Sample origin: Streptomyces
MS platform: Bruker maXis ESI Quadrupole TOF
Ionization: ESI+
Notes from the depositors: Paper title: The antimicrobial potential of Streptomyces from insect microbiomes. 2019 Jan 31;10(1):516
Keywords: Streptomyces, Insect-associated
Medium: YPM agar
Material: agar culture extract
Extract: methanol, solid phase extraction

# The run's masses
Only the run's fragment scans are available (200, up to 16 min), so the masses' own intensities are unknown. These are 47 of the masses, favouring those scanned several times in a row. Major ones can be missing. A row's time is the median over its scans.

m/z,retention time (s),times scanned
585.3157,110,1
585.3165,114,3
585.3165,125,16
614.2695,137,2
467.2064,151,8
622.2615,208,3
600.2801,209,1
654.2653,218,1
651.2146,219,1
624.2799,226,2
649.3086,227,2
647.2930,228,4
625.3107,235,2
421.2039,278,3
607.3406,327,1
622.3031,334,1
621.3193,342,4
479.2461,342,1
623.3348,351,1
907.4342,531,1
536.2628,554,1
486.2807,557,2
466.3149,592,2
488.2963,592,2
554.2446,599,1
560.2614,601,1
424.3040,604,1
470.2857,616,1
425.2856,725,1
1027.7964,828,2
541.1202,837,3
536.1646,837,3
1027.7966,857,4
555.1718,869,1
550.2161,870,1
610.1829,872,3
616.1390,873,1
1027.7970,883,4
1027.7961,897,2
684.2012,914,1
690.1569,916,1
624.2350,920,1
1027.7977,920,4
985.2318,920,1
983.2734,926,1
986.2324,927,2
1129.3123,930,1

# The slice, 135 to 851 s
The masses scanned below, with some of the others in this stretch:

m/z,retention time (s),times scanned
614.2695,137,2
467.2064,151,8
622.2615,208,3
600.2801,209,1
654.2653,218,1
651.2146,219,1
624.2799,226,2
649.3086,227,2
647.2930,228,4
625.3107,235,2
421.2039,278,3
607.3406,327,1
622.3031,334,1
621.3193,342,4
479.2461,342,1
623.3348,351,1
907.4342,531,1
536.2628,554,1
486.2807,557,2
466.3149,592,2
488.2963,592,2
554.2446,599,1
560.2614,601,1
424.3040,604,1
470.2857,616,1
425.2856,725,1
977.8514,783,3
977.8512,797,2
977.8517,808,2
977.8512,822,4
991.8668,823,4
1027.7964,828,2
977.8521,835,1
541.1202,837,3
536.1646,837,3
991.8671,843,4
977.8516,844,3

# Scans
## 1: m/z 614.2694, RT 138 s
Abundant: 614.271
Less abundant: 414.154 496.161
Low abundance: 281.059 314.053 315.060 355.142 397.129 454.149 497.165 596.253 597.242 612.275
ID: Mass differences fit NH3 to 597.242. Ranked ion formulas (unconfirmed): C31H40N3O10+, score 0.38. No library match.

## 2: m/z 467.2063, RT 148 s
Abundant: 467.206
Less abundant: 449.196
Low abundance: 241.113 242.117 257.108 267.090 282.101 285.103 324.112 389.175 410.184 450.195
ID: Mass differences fit H2O to 449.196. Ranked ion formulas (unconfirmed): C28H27N4O3+, score 0.38. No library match.

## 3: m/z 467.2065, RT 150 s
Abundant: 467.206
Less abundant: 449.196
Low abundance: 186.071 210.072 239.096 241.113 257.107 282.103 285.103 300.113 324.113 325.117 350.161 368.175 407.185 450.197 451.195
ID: Mass differences fit H2O to 449.196. Ranked ion formulas (unconfirmed): C25H28FN4O4+, score 0.20. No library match.

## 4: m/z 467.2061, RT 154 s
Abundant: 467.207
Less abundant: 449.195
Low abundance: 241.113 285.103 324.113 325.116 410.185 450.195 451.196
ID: Mass differences fit H2O to 449.195. Ranked ion formulas (unconfirmed): C25H28FN4O4+, score 0.16. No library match.

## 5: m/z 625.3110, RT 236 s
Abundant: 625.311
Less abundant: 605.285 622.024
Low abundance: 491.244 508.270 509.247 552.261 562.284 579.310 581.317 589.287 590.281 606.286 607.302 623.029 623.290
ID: Mass differences fit H2O to 607.302, H2O + NH3 to 590.281, CH2O2 to 579.310. Formula: undetermined. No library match.

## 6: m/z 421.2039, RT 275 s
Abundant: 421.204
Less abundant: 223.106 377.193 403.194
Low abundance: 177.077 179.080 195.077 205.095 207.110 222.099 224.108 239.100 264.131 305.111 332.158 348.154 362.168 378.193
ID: Mass differences fit H2O to 403.194. Ranked ion formulas (unconfirmed): C18H30N4NaO6+, score 0.14. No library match.

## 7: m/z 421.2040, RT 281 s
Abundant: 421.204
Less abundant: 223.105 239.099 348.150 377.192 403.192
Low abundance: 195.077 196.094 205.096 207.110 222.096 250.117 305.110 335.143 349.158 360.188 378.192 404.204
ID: Ranked ion formulas (unconfirmed): C18H30N4NaO6+, score 0.15. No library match.

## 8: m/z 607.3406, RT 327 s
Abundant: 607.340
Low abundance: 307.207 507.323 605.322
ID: Ion C27H48N6NaO8+, likely [M+Na]+ of C27H48N6O8; structure open.

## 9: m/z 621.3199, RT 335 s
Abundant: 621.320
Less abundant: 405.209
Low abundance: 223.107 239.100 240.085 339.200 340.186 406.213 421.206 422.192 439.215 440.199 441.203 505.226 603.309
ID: Ion C27H46N6NaO9+, likely [M+Na]+ of C27H46N6O9; structure open. Likely class: Macrolactams. A better scan would help confirm this.
Peak formulas, by exact mass: 603.309 C27H44N6NaO8+ (loss of H2O) | 621.320 C27H46N6NaO9+ precursor
Structure candidates for C27H46N6O9 [M+Na]+, most likely first: 0.13 O=C1C=CC(=O)N(O)CCCCCNC(=O)CCC(=O)N(O)CCCCCNC(=O)CCC(=O)N(O)CCCCCN1 (in silico) | 0.87 something else

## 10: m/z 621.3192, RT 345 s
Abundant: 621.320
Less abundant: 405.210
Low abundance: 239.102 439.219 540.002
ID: Ion C27H46N6NaO9+, likely [M+Na]+ of C27H46N6O9; structure open. Likely class: Macrolactams. A better scan would help confirm this.
Structure candidates for C27H46N6O9 [M+Na]+, most likely first: 0.13 O=C1C=CC(=O)N(O)CCCCCNC(=O)CCC(=O)N(O)CCCCCNC(=O)CCC(=O)N(O)CCCCCN1 (in silico) | 0.87 something else

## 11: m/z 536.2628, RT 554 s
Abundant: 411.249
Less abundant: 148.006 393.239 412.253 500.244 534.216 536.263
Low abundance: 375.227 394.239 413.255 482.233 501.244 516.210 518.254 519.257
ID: Level 2: C26H43NO7S | [M+Na]+ | CC(CCC(=O)NCCS(=O)(=O)O)C1CCC2C3C(O)CC4CC(=O)CCC4(C)C3CC(O)C12C.
Peak formulas, by exact mass: 148.006 C4H6NO3S+ | 411.249 C24H36NaO4+ (loss of C2H7NO3S) | 518.254 C26H41NNaO6S+ (loss of H2O) | 536.263 C26H43NNaO7S+ precursor

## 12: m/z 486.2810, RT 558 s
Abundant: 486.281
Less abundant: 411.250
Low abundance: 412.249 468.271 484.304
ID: Tentative composition C26H41NNaO6+.
Peak formulas, by exact mass: 411.250 C24H36NaO4+ (loss of C2H5NO2) | 468.271 C26H39NNaO5+ (loss of H2O) | 486.281 C26H41NNaO6+ precursor
Structure candidates for C26H41NO6 [M+Na]+, most likely first: 0.09 CC(CCC(=O)NCC(=O)O)C1CCC2C3C(O)CC4CC(O)CCC4(C)C3CC(=O)C12C (in silico) | 0.07 7-oxo-glycodeoxycholate, CC(CCC(=O)NCC(=O)O)C1CCC2C3C(=O)CC4CC(O)CCC4(C)C3CC(O)C12C | 0.84 something else

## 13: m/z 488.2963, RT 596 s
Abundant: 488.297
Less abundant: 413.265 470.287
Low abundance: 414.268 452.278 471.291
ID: [M+Na]+ of C26H43NO6; probably glycocholic acid, CC(CCC(=O)NCC(=O)O)C1CCC2C3C(O)CC4CC(O)CCC4(C)C3CC(O)C12C or a near isomer.
Peak formulas, by exact mass: 413.265 C24H38NaO4+ (loss of C2H5NO2) | 470.287 C26H41NNaO5+ (loss of H2O) | 488.297 C26H43NNaO6+ precursor
Structure candidates for C26H43NO6 [M+Na]+, most likely first: 0.39 glycocholic acid, CC(CCC(=O)NCC(=O)O)C1CCC2C3C(O)CC4CC(O)CCC4(C)C3CC(O)C12C | 0.11 CC(CCC(=O)NCC(=O)O)C1CCC2C3CC(O)C4CC(O)CCC4(C)C3CC(O)C12C | 0.05 CC(CCC(=O)NCC(=O)O)C1CCC2C3(O)CCC4CC(O)CCC4(C)C3CC(O)C12C | 0.45 something else

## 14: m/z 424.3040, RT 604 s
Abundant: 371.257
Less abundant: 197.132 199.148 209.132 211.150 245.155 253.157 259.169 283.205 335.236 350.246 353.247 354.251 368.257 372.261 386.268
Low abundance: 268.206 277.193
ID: Ion C24H42NO5+, likely [M+NH4]+ of C24H38O5; structure open. Likely class: Steroids and steroid derivatives.
Peak formulas, by exact mass: 197.132 C15H17+ | 199.148 C15H19+ | 209.132 C16H17+ | 211.150 C16H19+ | 277.193 C21H25+ | 335.236 C24H31O+ | 353.247 C24H33O2+ | 371.257 C24H35O3+ (loss of 2 H2O + NH3)
Structure candidates for C24H38O5 [M+NH4]+, most likely first: 0.19 3-alpha-7-beta-12-keto, CC(CCC(=O)O)C1CCC2C3C(O)CC4CC(O)CCC4(C)C3CC(=O)C12C | 0.08 7-Ketodeoxycholic acid, CC(CCC(=O)O)C1CCC2C3C(=O)CC4CC(O)CCC4(C)C3CC(O)C12C | 0.06 3beta,7alpha,12alpha-Trihydroxychol-5-en-24-oic Acid, CC(CCC(=O)O)C1CCC2C3C(O)C=C4CC(O)CCC4(C)C3CC(O)C12C | 0.04 3-Dehydrocholic acid, CC(CCC(=O)O)C1CCC2C3C(O)CC4CC(=O)CCC4(C)C3CC(O)C12C | 0.63 something else

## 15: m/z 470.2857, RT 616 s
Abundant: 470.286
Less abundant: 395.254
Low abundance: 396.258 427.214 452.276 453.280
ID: Ion C26H41NNaO5+, likely [M+Na]+ of C26H41NO5; structure open.
Peak formulas, by exact mass: 395.254 C24H36NaO3+ (loss of C2H5NO2) | 452.276 C26H39NNaO4+ (loss of H2O) | 470.286 C26H41NNaO5+ precursor
Structure candidates for C26H41NO5 [M+Na]+, most likely first: 0.13 CC(CCC(=O)NCC(=O)O)C1CCC2C3CCC4CC(=O)CCC4(C)C3CC(O)C12C (in silico) | 0.03 7-oxo-glycolithocholate, CC(CCC(=O)NCC(=O)O)C1CCC2C3C(=O)CC4CC(O)CCC4(C)C3CCC12C | 0.84 something else

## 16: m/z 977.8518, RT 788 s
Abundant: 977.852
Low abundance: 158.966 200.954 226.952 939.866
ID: Likely siloxane background ion. A better scan would help confirm this.

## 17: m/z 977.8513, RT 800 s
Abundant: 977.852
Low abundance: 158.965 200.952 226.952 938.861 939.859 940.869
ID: Likely siloxane background ion. A better scan would help confirm this.

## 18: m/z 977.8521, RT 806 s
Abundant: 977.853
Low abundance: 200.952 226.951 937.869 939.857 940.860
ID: Likely siloxane background ion. A better scan would help confirm this.

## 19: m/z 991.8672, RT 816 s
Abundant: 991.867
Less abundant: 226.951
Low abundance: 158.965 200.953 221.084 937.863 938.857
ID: Likely siloxane background ion. A better scan would help confirm this.

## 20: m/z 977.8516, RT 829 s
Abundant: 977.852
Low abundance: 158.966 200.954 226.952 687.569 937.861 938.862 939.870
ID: Likely siloxane background ion. A better scan would help confirm this.

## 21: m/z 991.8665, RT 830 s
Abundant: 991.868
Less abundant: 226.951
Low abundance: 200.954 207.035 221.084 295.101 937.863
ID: Likely siloxane background ion. A better scan would help confirm this.

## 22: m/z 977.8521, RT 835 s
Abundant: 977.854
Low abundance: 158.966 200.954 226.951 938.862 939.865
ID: Likely siloxane background ion. A better scan would help confirm this.

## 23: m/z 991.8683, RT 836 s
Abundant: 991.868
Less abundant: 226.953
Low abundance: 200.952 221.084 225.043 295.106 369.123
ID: Likely siloxane background ion. A better scan would help confirm this.

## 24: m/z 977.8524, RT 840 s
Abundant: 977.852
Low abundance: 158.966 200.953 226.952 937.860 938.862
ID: Likely siloxane background ion. A better scan would help confirm this.

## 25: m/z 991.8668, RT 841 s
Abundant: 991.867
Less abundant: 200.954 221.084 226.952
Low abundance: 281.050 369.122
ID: Likely siloxane background ion.

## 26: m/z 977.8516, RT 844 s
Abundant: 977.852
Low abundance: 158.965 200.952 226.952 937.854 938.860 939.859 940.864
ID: Likely siloxane background ion. A better scan would help confirm this.

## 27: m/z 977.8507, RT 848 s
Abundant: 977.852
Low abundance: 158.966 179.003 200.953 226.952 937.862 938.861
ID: Likely siloxane background ion. A better scan would help confirm this.

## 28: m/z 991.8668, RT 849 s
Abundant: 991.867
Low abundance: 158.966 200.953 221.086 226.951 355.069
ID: Likely siloxane background ion. A better scan would help confirm this.

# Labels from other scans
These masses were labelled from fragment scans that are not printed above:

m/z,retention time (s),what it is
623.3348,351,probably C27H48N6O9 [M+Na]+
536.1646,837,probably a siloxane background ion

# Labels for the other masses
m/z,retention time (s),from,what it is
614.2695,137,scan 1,unknown
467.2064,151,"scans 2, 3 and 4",unknown
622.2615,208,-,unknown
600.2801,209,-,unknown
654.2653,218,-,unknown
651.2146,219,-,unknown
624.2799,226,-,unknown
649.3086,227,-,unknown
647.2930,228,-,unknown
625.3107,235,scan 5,unknown
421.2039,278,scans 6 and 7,unknown
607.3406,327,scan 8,probably C27H48N6O8 [M+Na]+
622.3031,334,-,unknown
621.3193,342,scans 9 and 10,probably C27H46N6O9 [M+Na]+
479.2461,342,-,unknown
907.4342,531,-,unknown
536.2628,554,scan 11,"putatively CC(CCC(=O)NCCS(=O)(=O)O)C1CCC2C3C(O)CC4CC(=O)CCC4(C)C3CC(O)C12C, C26H43NO7S [M+Na]+"
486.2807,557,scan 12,tentatively C26H41NNaO6+
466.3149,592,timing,probably [M+H]+ of the molecule that gives 488.2963 (likely glycocholic acid or an isomer)
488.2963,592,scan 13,"likely glycocholic acid or an isomer, C26H43NO6 [M+Na]+"
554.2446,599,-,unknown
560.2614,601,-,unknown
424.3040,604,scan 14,probably C24H38O5 [M+NH4]+
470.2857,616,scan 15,probably C26H41NO5 [M+Na]+
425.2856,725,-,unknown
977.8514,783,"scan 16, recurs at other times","probably a siloxane background ion (perhaps background, or a peak's tail)"
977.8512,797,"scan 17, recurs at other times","probably a siloxane background ion (perhaps background, or a peak's tail)"
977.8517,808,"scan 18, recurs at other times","probably a siloxane background ion (perhaps background, or a peak's tail)"
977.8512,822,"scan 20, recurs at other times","probably a siloxane background ion (perhaps background, or a peak's tail)"
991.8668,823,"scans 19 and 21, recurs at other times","probably a siloxane background ion (perhaps background, or a peak's tail)"
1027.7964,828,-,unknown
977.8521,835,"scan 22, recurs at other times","probably a siloxane background ion (perhaps background, or a peak's tail)"
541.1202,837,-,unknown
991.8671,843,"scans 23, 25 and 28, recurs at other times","probably a siloxane background ion (perhaps background, or a peak's tail)"
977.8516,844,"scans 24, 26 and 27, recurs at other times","probably a siloxane background ion (perhaps background, or a peak's tail)"

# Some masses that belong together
- At 592 s, 2 masses probably come from one molecule, likely glycocholic acid or an isomer (C26H43NO6): 488.2963 [M+Na]+ and 466.3149 [M+H]+.